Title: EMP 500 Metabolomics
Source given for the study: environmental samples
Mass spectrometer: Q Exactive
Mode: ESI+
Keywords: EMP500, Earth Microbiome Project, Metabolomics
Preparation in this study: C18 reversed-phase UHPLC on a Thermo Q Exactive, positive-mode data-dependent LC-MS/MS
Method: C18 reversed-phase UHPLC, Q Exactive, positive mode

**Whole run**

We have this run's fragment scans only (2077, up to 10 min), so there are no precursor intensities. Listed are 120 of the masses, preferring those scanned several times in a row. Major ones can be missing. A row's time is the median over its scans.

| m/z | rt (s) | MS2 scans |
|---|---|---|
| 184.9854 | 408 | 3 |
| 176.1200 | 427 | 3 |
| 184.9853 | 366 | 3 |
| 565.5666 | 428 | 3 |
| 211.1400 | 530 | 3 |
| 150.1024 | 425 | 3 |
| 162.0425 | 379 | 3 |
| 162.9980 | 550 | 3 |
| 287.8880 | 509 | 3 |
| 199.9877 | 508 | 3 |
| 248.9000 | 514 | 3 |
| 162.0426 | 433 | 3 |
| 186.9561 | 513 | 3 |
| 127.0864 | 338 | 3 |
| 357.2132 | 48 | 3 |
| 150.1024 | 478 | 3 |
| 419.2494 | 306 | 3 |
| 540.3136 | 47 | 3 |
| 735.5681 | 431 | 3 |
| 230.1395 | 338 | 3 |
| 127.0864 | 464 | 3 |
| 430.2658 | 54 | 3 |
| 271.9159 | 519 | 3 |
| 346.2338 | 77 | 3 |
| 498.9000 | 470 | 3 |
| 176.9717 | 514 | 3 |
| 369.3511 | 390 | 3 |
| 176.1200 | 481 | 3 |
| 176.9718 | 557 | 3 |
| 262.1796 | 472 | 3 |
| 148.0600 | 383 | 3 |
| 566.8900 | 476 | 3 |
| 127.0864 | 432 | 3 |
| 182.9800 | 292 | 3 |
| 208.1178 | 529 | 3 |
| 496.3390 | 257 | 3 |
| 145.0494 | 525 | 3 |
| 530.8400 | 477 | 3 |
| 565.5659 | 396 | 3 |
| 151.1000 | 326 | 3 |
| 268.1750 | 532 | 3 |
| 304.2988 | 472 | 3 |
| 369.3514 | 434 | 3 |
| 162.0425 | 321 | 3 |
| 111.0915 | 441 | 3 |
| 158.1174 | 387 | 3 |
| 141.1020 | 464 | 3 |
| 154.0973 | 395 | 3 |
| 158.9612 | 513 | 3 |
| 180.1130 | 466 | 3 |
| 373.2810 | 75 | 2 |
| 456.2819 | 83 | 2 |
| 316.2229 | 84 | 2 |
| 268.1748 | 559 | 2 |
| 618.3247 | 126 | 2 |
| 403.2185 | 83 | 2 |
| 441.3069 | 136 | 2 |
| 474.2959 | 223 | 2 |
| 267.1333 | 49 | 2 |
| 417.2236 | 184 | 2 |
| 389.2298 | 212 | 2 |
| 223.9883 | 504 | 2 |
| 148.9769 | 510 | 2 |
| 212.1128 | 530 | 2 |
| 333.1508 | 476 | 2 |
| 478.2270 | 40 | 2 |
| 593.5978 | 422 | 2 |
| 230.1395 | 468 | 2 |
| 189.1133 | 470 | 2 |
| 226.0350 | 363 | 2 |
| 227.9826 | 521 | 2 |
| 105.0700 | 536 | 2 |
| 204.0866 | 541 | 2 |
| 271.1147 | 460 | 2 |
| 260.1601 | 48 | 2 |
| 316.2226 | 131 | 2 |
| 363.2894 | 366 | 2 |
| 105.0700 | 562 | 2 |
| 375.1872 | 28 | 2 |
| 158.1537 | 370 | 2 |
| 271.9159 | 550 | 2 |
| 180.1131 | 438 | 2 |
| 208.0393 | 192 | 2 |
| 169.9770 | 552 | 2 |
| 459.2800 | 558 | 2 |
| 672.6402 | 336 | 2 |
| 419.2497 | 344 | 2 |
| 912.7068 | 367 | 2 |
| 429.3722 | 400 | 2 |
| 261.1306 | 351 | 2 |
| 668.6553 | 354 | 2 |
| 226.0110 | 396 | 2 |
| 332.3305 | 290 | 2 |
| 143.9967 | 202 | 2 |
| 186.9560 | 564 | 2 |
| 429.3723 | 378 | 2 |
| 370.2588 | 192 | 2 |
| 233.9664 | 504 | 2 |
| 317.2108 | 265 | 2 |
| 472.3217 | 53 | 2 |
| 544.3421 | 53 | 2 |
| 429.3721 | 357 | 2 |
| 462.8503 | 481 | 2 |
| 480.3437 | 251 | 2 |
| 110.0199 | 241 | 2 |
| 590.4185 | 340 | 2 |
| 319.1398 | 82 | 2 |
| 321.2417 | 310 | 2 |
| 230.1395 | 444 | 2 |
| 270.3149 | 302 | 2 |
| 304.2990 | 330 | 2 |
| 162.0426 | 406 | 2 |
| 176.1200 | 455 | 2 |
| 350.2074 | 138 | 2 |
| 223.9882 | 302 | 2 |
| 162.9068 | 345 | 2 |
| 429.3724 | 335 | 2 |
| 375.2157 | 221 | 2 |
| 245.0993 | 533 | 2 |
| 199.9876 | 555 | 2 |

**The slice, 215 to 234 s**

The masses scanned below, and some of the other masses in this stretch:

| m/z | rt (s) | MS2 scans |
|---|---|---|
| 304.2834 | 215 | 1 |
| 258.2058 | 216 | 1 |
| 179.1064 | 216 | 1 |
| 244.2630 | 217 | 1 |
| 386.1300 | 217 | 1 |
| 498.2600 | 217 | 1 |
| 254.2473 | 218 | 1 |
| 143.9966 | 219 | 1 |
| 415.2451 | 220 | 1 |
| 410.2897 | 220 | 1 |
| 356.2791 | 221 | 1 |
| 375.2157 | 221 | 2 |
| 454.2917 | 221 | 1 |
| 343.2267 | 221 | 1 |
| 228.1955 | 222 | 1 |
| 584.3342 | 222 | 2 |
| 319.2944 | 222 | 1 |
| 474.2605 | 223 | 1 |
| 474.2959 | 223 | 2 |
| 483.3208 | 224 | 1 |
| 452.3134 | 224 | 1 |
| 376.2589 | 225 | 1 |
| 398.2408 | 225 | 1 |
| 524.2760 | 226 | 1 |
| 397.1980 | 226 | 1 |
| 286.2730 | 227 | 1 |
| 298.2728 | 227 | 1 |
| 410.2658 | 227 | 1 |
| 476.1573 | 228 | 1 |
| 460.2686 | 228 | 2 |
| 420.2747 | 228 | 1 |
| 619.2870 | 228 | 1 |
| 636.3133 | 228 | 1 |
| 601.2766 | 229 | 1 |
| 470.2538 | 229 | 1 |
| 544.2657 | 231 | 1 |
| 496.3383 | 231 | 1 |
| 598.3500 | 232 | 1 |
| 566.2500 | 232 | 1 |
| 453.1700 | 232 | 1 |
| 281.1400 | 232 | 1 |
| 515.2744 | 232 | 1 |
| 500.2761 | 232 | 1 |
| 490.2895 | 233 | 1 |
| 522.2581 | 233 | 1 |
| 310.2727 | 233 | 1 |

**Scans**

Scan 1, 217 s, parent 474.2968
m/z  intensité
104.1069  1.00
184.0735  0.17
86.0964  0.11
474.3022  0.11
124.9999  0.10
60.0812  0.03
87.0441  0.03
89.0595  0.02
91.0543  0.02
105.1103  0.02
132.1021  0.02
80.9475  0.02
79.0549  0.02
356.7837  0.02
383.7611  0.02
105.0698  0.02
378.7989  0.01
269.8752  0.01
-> Ion formula probably C24H45NO6P+. Confidence 0.74.
Peaks:
- m/z 86.0964 C5H12N+
- m/z 104.1069 C5H14NO+
- m/z 124.9999 C2H6O4P+
- m/z 184.0735 C5H15NO4P+
- m/z 474.3022 C24H45NO6P+ precursor

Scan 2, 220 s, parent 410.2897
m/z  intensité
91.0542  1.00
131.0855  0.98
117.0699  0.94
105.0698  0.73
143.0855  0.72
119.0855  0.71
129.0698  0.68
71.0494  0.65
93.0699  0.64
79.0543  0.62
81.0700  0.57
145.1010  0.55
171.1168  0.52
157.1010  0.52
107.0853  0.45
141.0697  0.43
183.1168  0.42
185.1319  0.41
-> The ion is C23H40NO5+. Confidence 1.00.
Peaks:
- m/z 71.0494 C4H7O+
- m/z 79.0543 C6H7+
- m/z 81.0700 C6H9+
- m/z 91.0542 C7H7+
- m/z 93.0699 C7H9+
- m/z 105.0698 C8H9+
- m/z 107.0853 C8H11+
- m/z 117.0699 C9H9+
- m/z 119.0855 C9H11+
- m/z 129.0698 C10H9+
- m/z 131.0855 C10H11+
- m/z 141.0697 C11H9+
- m/z 143.0855 C11H11+
- m/z 145.1010 C11H13+
- m/z 157.1010 C12H13+
- m/z 171.1168 C13H15+
- m/z 183.1168 C14H15+
- m/z 185.1319 C14H17+

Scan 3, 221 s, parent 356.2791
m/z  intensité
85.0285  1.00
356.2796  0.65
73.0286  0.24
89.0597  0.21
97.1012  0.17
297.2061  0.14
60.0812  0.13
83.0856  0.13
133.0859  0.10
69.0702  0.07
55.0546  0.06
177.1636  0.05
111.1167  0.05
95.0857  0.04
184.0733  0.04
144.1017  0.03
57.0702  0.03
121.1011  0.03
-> Lipid: CAR 13:1 (C20H37NO4, [M+H]+).
Peaks:
- m/z 55.0546 C4H7+
- m/z 60.0812 C3H10N+
- m/z 69.0702 C5H9+
- m/z 73.0286 C3H5O2+
- m/z 83.0856 C6H11+
- m/z 85.0285 C4H5O2+
- m/z 95.0857 C7H11+
- m/z 97.1012 C7H13+
- m/z 111.1167 C8H15+
- m/z 177.1636 C13H21+
- m/z 297.2061 C17H29O4+ (C3H9N lost)
- m/z 356.2796 C20H38NO4+ precursor

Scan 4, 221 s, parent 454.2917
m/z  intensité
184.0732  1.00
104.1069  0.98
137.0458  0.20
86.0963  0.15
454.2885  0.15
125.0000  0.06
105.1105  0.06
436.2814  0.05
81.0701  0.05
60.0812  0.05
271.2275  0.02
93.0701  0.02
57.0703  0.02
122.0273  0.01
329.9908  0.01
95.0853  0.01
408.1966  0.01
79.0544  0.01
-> Level 3: LPC 13:0 | C21H44NO7P | [M+H]+. The spectrum gives chain length, not branching or attachment site.
Peaks:
- m/z 60.0812 C3H10N+
- m/z 81.0701 C6H9+
- m/z 86.0963 C5H12N+
- m/z 104.1069 C5H14NO+
- m/z 125.0000 C2H6O4P+
- m/z 184.0732 C5H15NO4P+
- m/z 436.2814 C21H43NO6P+ (H2O lost)
- m/z 454.2885 C21H45NO7P+ precursor

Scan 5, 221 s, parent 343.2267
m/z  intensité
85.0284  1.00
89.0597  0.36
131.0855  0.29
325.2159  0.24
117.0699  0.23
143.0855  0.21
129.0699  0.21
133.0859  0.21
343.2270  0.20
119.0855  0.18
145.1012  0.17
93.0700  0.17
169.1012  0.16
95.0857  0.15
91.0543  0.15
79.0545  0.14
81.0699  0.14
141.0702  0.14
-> The ion is C22H31O3+. Confidence 1.00.
Possible structures (probability):
- Iloprost, CC#CCC(C)C(O)C=CC1C(O)CC2CC(=CCCCC(=O)O)CC21 as [M+H-H2O]+ 45%
- CCC1OC1CC=CCC=CCC=CCC=CC=CC1CCC(=O)O1 as [M+H]+ 23%
- none of these 32%
Peaks:
- m/z 79.0545 C6H7+
- m/z 81.0699 C6H9+
- m/z 85.0284 C4H5O2+
- m/z 91.0543 C7H7+
- m/z 93.0700 C7H9+
- m/z 95.0857 C7H11+
- m/z 117.0699 C9H9+
- m/z 119.0855 C9H11+
- m/z 129.0699 C10H9+
- m/z 131.0855 C10H11+
- m/z 141.0702 C11H9+
- m/z 143.0855 C11H11+
- m/z 145.1012 C11H13+
- m/z 169.1012 C13H13+
- m/z 325.2159 C22H29O2+ (H2O lost)
- m/z 343.2270 C22H31O3+ precursor

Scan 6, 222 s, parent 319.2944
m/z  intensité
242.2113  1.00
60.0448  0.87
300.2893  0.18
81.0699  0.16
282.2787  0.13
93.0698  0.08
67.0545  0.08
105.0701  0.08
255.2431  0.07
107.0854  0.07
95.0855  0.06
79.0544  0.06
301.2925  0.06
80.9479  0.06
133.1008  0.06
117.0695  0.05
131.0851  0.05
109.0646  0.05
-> Candidate ion formulas, none certain: C17H39N2O3+ 0.11. Small ions: 117.0695 C9H9+, 107.0854 C8H11+, 105.0701 C8H9+, 95.0855 C7H11+, 93.0698 C7H9+, 81.0699 C6H9+, 79.0544 C6H7+, 67.0545 C5H7+, 60.0448 C2H6NO+.

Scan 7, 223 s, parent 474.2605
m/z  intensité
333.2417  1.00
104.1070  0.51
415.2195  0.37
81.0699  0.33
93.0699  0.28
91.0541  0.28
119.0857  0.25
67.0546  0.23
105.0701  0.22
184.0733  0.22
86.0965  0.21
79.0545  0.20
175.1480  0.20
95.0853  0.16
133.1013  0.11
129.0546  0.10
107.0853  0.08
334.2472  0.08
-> The ion is C23H41NO7P+. Confidence 0.98. Class: Glycerophospholipids.
Peaks:
- m/z 67.0546 C5H7+
- m/z 79.0545 C6H7+
- m/z 81.0699 C6H9+
- m/z 86.0965 C5H12N+
- m/z 91.0541 C7H7+
- m/z 93.0699 C7H9+
- m/z 95.0853 C7H11+
- m/z 104.1070 C5H14NO+
- m/z 105.0701 C8H9+
- m/z 107.0853 C8H11+
- m/z 119.0857 C9H11+
- m/z 129.0546 C6H9O3+
- m/z 133.1013 C10H13+
- m/z 175.1480 C13H19+
- m/z 184.0733 C5H15NO4P+
- m/z 333.2417 C21H33O3+

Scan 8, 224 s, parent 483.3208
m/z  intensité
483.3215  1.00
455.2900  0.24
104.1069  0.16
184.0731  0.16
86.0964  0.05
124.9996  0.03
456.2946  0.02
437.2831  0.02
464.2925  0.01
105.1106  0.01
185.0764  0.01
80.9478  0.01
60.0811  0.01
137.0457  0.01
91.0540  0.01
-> Precursor loses C2H4 to 455.2900. Small ions: 104.1069 C5H14NO+, 86.0964 C5H12N+. Possible markers: 104.1069 (choline).

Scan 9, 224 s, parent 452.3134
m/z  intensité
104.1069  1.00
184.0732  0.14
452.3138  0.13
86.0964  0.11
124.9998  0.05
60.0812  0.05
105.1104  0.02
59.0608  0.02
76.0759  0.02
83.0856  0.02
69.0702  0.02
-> C22H47NO6P+; most likely C22H46NO6P as [M+H]+. No structure assigned. Confidence 0.94. Class: Glycerophospholipids.
Peaks:
- m/z 60.0812 C3H10N+
- m/z 86.0964 C5H12N+
- m/z 104.1069 C5H14NO+
- m/z 124.9998 C2H6O4P+
- m/z 184.0732 C5H15NO4P+
- m/z 452.3138 C22H47NO6P+ precursor

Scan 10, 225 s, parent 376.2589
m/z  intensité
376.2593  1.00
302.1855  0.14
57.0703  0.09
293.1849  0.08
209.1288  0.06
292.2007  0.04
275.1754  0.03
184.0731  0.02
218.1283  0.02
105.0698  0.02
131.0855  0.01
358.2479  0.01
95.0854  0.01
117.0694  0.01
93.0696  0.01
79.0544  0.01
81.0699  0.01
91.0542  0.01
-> Likely CC(C)(C)C(=O)Nc1cc(NC(=O)C(C)(C)C)cc(NC(=O)C(C)(C)C)c1 (C21H33N3O3, [M+H]+). Confidence 0.73.
Possible structures for C21H33N3O3 [M+H]+ (probability):
- CC(C)(C)C(=O)Nc1cc(NC(=O)C(C)(C)C)cc(NC(=O)C(C)(C)C)c1 73%
- none of these 27%
Peaks:
- m/z 57.0703 C4H9+
- m/z 79.0544 C6H7+
- m/z 81.0699 C6H9+
- m/z 91.0542 C7H7+
- m/z 93.0696 C7H9+
- m/z 95.0854 C7H11+
- m/z 105.0698 C8H9+
- m/z 117.0694 C9H9+
- m/z 131.0855 C10H11+
- m/z 209.1288 C11H17N2O2+
- m/z 218.1283 C12H16N3O+
- m/z 275.1754 C16H23N2O2+
- m/z 292.2007 C16H26N3O2+ (C5H8O lost)
- m/z 293.1849 C16H25N2O3+ (C5H9N lost)
- m/z 302.1855 C17H24N3O2+ (C4H10O lost)
- m/z 358.2479 C21H32N3O2+ (H2O lost)
- m/z 376.2593 C21H34N3O3+ precursor

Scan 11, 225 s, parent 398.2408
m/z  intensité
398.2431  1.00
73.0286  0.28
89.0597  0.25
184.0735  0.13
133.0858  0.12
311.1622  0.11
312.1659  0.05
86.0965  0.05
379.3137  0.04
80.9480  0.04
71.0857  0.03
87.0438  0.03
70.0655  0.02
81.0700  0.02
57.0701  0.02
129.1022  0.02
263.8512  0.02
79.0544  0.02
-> Appears at about the same time as scan 10, and the two masses fit one molecule, C21H33N3O3, as [M+H]+ there and [M+Na]+ here. From this scan alone: Small ions: 133.0858 C6H13O3+, 129.1022 C6H13N2O+, 89.0597 C4H9O2+, 87.0438 C4H7O2+, 86.0965 C5H12N+, 81.0700 C6H9+, 79.0544 C6H7+, 73.0286 C3H5O2+, 71.0857 C5H11+, 70.0655 C4H8N+, 57.0701 C4H9+. Possible markers: 133.0858 (polyethylene glycol unit), 89.0597 (polyethylene glycol unit).

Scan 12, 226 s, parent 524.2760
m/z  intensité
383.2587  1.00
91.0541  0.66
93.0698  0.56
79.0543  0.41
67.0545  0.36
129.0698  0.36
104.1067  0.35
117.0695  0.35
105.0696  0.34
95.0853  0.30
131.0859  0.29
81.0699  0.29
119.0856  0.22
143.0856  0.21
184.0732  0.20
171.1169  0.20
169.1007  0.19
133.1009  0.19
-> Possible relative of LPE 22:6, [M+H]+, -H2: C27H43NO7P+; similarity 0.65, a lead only. Candidate ion formulas, none certain: C27H43NO7P+ 0.63. Top candidate: [M+H]+ of C27H42NO7P. If C27H43NO7P+: fragments: 383.2587 C25H35O3+, 184.0732 C5H15NO4P+, 171.1169 C13H15+, 169.1007 C13H13+, 143.0856 C11H11+, 133.1009 C10H13+, 131.0859 C10H11+, 129.0698 C10H9+, 119.0856 C9H11+, 117.0695 C9H9+, 105.0696 C8H9+, 104.1067 C5H14NO+, 95.0853 C7H11+, 93.0698 C7H9+, 91.0541 C7H7+, 81.0699 C6H9+, 79.0543 C6H7+, 67.0545 C5H7+. Precursor loses C2H8NO4P to 383.2587.

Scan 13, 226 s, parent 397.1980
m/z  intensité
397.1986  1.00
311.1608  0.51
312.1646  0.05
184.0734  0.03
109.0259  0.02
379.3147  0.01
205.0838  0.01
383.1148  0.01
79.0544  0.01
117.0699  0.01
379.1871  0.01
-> Ion formula probably C22H30NaO5+. Another ion of the same compound would help confirm this. Confidence 0.88.
Peaks:
- m/z 311.1608 C18H24NaO3+ (C4H6O2 lost)
- m/z 397.1986 C22H30NaO5+ precursor

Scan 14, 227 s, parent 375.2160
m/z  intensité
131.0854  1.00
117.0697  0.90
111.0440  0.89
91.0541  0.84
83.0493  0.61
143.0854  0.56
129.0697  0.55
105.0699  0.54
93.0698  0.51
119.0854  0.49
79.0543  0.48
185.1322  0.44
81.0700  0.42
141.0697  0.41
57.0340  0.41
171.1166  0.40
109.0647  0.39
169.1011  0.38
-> The ion is C22H31O5+. Confidence 1.00.
Peaks:
- m/z 57.0340 C3H5O+
- m/z 79.0543 C6H7+
- m/z 81.0700 C6H9+
- m/z 83.0493 C5H7O+
- m/z 91.0541 C7H7+
- m/z 93.0698 C7H9+
- m/z 105.0699 C8H9+
- m/z 109.0647 C7H9O+
- m/z 111.0440 C6H7O2+
- m/z 117.0697 C9H9+
- m/z 119.0854 C9H11+
- m/z 129.0697 C10H9+
- m/z 131.0854 C10H11+
- m/z 141.0697 C11H9+
- m/z 143.0854 C11H11+
- m/z 169.1011 C13H13+
- m/z 171.1166 C13H15+
- m/z 185.1322 C14H17+

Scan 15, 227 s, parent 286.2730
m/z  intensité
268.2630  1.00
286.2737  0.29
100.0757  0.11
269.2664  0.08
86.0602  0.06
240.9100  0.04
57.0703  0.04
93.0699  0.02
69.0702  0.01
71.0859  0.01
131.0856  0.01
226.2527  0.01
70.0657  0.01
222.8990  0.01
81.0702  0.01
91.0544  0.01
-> C17H36NO2+; most likely C17H35NO2 as [M+H]+. No structure assigned. Confidence 0.88.
Peaks:
- m/z 86.0602 C4H8NO+
- m/z 100.0757 C5H10NO+
- m/z 268.2630 C17H34NO+ (H2O lost)
- m/z 286.2737 C17H36NO2+ precursor

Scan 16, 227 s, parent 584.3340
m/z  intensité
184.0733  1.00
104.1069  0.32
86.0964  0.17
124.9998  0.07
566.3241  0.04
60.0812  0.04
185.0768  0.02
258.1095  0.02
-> A weak lead: LPC 22:6;O, C30H50NO8P, [M+H]+. Confidence 0.59.
Peaks:
- m/z 60.0812 C3H10N+
- m/z 86.0964 C5H12N+
- m/z 104.1069 C5H14NO+
- m/z 124.9998 C2H6O4P+
- m/z 184.0733 C5H15NO4P+
- m/z 566.3241 C30H49NO7P+ (H2O lost)

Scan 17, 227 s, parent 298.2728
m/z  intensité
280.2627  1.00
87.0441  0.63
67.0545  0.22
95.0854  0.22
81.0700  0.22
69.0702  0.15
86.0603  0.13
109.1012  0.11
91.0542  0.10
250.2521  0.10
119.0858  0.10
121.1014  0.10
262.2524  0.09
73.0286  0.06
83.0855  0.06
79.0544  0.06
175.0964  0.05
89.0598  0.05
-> C18H36NO2+; most likely C18H35NO2 as [M+H]+. No structure assigned. Confidence 0.91.
Peaks:
- m/z 67.0545 C5H7+
- m/z 69.0702 C5H9+
- m/z 73.0286 C3H5O2+
- m/z 79.0544 C6H7+
- m/z 81.0700 C6H9+
- m/z 83.0855 C6H11+
- m/z 86.0603 C4H8NO+
- m/z 87.0441 C4H7O2+
- m/z 91.0542 C7H7+
- m/z 95.0854 C7H11+
- m/z 109.1012 C8H13+
- m/z 119.0858 C9H11+
- m/z 121.1014 C9H13+
- m/z 250.2521 C17H32N+ (CH4O2 lost)
- m/z 262.2524 C18H32N+ (2 H2O lost)
- m/z 280.2627 C18H34NO+ (H2O lost)

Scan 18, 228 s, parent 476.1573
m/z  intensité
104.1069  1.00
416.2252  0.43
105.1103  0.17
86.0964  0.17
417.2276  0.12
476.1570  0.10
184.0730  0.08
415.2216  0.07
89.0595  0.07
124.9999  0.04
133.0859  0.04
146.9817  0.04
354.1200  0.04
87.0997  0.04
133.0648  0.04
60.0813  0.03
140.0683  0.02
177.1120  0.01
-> Ion formula probably C24H22N5O6+. This scan alone may not settle the call.

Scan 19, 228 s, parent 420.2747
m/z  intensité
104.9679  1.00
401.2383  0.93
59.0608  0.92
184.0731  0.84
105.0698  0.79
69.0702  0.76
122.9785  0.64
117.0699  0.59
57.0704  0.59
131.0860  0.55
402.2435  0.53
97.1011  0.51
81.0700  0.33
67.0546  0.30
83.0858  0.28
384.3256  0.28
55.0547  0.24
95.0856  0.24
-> Small ions: 131.0860 C10H11+, 117.0699 C9H9+, 105.0698 C8H9+, 97.1011 C7H13+, 95.0856 C7H11+, 83.0858 C6H11+, 81.0700 C6H9+, 69.0702 C5H9+, 67.0546 C5H7+, 59.0608 C2H7N2+, 57.0704 C4H9+, 55.0547 C4H7+.

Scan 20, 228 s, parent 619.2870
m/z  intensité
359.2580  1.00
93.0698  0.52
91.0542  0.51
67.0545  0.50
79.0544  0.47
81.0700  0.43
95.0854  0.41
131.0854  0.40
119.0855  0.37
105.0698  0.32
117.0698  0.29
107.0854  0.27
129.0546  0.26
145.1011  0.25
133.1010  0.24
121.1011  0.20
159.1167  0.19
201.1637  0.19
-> Likely the lipid LPI 20:5 (C29H47O12P, [M+H]+). Confidence 0.80.
Peaks:
- m/z 67.0545 C5H7+
- m/z 79.0544 C6H7+
- m/z 81.0700 C6H9+
- m/z 91.0542 C7H7+
- m/z 93.0698 C7H9+
- m/z 95.0854 C7H11+
- m/z 105.0698 C8H9+
- m/z 107.0854 C8H11+
- m/z 117.0698 C9H9+
- m/z 119.0855 C9H11+
- m/z 121.1011 C9H13+
- m/z 129.0546 C6H9O3+
- m/z 131.0854 C10H11+
- m/z 133.1010 C10H13+
- m/z 145.1011 C11H13+
- m/z 159.1167 C12H15+
- m/z 201.1637 C15H21+
- m/z 359.2580 C23H35O3+

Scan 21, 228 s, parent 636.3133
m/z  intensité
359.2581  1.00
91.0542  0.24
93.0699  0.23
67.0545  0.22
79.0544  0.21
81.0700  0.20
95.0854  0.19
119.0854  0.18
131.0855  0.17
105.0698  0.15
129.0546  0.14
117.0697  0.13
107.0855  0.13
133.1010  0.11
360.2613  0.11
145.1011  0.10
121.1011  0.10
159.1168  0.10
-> Comes out with scan 20, and together they fit one molecule, C29H47O12P, as [M+H]+ there and [M+NH4]+ here. A weak lead: LPI 20:5, C29H47O12P, [M+NH4]+. Another ion of the same compound would help confirm this. Confidence 0.52.
Peaks:
- m/z 67.0545 C5H7+
- m/z 79.0544 C6H7+
- m/z 81.0700 C6H9+
- m/z 91.0542 C7H7+
- m/z 93.0699 C7H9+
- m/z 95.0854 C7H11+
- m/z 105.0698 C8H9+
- m/z 107.0855 C8H11+
- m/z 117.0697 C9H9+
- m/z 119.0854 C9H11+
- m/z 121.1011 C9H13+
- m/z 129.0546 C6H9O3+
- m/z 131.0855 C10H11+
- m/z 133.1010 C10H13+
- m/z 145.1011 C11H13+
- m/z 159.1168 C12H15+
- m/z 359.2581 C23H35O3+

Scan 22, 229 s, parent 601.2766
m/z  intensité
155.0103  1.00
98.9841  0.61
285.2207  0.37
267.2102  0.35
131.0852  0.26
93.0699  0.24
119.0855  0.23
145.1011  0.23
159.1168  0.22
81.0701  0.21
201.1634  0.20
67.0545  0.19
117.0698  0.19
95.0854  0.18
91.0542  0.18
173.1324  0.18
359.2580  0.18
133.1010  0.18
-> Comes out with scan 20, and together they fit one molecule, C29H47O12P, as [M+H]+ there and [M+H-H2O]+ here. That would make the ion C29H46O11P+.
Peaks:
- m/z 67.0545 C5H7+
- m/z 81.0701 C6H9+
- m/z 91.0542 C7H7+
- m/z 93.0699 C7H9+
- m/z 95.0854 C7H11+
- m/z 98.9841 H4O4P+
- m/z 117.0698 C9H9+
- m/z 119.0855 C9H11+
- m/z 131.0852 C10H11+
- m/z 133.1010 C10H13+
- m/z 145.1011 C11H13+
- m/z 155.0103 C3H8O5P+
- m/z 159.1168 C12H15+
- m/z 173.1324 C13H17+
- m/z 201.1634 C15H21+
- m/z 267.2102 C20H27+
- m/z 285.2207 C20H29O+
- m/z 359.2580 C23H35O3+

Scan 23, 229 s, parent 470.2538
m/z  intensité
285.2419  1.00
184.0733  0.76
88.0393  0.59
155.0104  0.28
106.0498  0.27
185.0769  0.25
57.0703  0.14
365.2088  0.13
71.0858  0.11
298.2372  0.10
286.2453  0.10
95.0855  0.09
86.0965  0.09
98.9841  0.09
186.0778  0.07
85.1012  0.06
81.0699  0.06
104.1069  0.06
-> A weak lead: LPS 14:0, C20H40NO9P, [M+H]+. Confidence 0.57.
Peaks:
- m/z 57.0703 C4H9+
- m/z 71.0858 C5H11+
- m/z 81.0699 C6H9+
- m/z 85.1012 C6H13+
- m/z 86.0965 C5H12N+
- m/z 88.0393 C3H6NO2+
- m/z 95.0855 C7H11+
- m/z 98.9841 H4O4P+
- m/z 104.1069 C5H14NO+
- m/z 106.0498 C3H8NO3+
- m/z 155.0104 C3H8O5P+
- m/z 184.0733 C5H15NO4P+
- m/z 285.2419 C17H33O3+
- m/z 298.2372 C17H32NO3+
- m/z 365.2088 C17H34O6P+

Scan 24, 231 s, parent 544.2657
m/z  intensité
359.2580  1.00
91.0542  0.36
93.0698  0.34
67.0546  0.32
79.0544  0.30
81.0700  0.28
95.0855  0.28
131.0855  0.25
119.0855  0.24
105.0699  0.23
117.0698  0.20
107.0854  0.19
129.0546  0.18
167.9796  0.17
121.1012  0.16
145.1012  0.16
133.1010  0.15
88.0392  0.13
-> Likely the lipid LPS 20:5 (C26H42NO9P, [M+H]+). Confidence 0.90.
Peaks:
- m/z 67.0546 C5H7+
- m/z 79.0544 C6H7+
- m/z 81.0700 C6H9+
- m/z 88.0392 C3H6NO2+
- m/z 91.0542 C7H7+
- m/z 93.0698 C7H9+
- m/z 95.0855 C7H11+
- m/z 105.0699 C8H9+
- m/z 107.0854 C8H11+
- m/z 117.0698 C9H9+
- m/z 119.0855 C9H11+
- m/z 121.1012 C9H13+
- m/z 129.0546 C6H9O3+
- m/z 131.0855 C10H11+
- m/z 133.1010 C10H13+
- m/z 145.1012 C11H13+
- m/z 359.2580 C23H35O3+

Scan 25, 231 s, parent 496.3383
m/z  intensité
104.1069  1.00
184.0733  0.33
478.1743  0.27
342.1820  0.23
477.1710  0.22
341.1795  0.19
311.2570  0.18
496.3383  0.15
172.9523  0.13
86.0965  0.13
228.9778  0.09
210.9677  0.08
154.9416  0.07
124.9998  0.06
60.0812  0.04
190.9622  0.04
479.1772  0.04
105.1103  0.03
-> LPC 16:0, C24H50NO7P, [M+H]+; lysophosphatidylcholine by its class-specific fragments. The spectrum gives chain length, not branching or attachment site.
Peaks:
- m/z 60.0812 C3H10N+
- m/z 86.0965 C5H12N+
- m/z 104.1069 C5H14NO+
- m/z 124.9998 C2H6O4P+
- m/z 184.0733 C5H15NO4P+
- m/z 311.2570 C19H35O3+
- m/z 496.3383 C24H51NO7P+ precursor

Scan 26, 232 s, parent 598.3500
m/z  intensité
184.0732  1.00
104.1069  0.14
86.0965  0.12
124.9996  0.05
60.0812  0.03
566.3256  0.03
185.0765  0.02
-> Ion formula probably C31H53NO8P+. Confidence 0.75. Class: Glycerophospholipids.
Peaks:
- m/z 86.0965 C5H12N+
- m/z 104.1069 C5H14NO+
- m/z 124.9996 C2H6O4P+
- m/z 184.0732 C5H15NO4P+

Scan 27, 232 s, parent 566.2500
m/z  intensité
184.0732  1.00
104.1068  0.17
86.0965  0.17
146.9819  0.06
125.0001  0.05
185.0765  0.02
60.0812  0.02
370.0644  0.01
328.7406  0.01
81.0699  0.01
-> The ion is C26H42NNaO9P+. Confidence 0.95. Class: Glycerophospholipids. Another ion of the same compound would help confirm this.
Peaks:
- m/z 86.0965 C5H12N+
- m/z 104.1068 C5H14NO+
- m/z 146.9819 C2H5NaO4P+

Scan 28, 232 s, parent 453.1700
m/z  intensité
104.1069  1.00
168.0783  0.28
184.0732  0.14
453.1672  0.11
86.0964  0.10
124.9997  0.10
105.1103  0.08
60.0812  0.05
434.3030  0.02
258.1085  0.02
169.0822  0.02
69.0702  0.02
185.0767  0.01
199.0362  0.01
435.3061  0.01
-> Small ions: 104.1069 C5H14NO+, 86.0964 C5H12N+. Possible markers: 104.1069 (choline).

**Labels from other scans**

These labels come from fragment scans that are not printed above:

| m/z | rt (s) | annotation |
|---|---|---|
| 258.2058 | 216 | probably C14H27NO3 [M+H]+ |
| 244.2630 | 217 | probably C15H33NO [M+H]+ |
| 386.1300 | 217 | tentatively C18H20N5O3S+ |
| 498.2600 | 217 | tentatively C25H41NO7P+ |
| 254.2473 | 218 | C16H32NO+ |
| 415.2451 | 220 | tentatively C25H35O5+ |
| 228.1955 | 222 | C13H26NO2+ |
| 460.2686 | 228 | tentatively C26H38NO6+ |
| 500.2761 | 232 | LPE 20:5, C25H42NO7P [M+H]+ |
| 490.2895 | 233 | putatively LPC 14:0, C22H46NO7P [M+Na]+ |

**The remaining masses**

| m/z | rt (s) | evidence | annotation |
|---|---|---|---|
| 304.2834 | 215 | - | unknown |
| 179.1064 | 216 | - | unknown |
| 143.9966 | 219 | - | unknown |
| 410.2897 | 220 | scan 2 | C23H40NO5+ |
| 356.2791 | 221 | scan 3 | CAR 13:1, C20H37NO4 [M+H]+ |
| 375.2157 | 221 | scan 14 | C22H31O5+ |
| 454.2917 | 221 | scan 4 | LPC 13:0, C21H44NO7P [M+H]+ |
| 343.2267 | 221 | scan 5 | C22H31O3+ |
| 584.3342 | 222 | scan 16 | tentatively LPC 22:6;O, C30H50NO8P [M+H]+ |
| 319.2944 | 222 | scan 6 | unknown |
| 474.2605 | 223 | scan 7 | C23H41NO7P+ |
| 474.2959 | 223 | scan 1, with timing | tentatively C24H45NO6P+, though it may just be [M+Na]+ of the molecule that gives 452.3134 (C22H46NO6P) |
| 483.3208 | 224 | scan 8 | unknown |
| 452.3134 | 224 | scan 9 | probably C22H46NO6P [M+H]+ |
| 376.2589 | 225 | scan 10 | likely CC(C)(C)C(=O)Nc1cc(NC(=O)C(C)(C)C)cc(NC(=O)C(C)(C)C)c1, C21H33N3O3 [M+H]+, usually a lab contaminant |
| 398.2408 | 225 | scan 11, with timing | probably [M+Na]+ of the molecule that gives 376.2589 (C21H33N3O3), usually a lab contaminant |
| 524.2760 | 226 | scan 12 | unknown |
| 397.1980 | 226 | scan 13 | tentatively C22H30NaO5+ |
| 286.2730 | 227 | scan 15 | probably C17H35NO2 [M+H]+ |
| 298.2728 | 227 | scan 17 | probably C18H35NO2 [M+H]+ |
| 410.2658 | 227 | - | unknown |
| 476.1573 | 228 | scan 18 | tentatively C24H22N5O6+ |
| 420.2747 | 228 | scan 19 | unknown |
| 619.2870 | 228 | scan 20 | likely LPI 20:5, C29H47O12P [M+H]+ |
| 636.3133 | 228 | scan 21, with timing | probably [M+NH4]+ of the molecule that gives 619.2870 (likely LPI 20:5) |
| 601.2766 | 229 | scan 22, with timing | probably [M+H-H2O]+ of the molecule that gives 619.2870 (likely LPI 20:5) |
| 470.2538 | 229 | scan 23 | tentatively LPS 14:0, C20H40NO9P [M+H]+ |
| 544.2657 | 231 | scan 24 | likely LPS 20:5, C26H42NO9P [M+H]+ |
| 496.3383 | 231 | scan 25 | LPC 16:0, C24H50NO7P [M+H]+ |
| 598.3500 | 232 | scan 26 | tentatively C31H53NO8P+ |
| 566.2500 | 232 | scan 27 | probably C26H42NNaO9P+ |
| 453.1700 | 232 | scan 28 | unknown |
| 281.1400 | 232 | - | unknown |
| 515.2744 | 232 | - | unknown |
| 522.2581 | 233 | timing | probably [M+Na]+ of the molecule that gives 500.2761 (LPE 20:5) |
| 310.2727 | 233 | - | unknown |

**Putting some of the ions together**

- At 225 s, 2 masses probably come from one molecule, likely CC(C)(C)C(=O)Nc1cc(NC(=O)C(C)(C)C)cc(NC(=O)C(C)(C)C)c1 (C21H33N3O3), usually a lab contaminant: 376.2589 [M+H]+ and 398.2408 [M+Na]+.
- At 228 s, 3 masses probably come from one molecule, likely LPI 20:5 (C29H47O12P): 619.2870 [M+H]+, 636.3133 [M+NH4]+ and 601.2766 [M+H-H2O]+.
- At 232 s, 2 masses probably come from one molecule, LPE 20:5 (C25H42NO7P): 500.2761 [M+H]+ and 522.2581 [M+Na]+.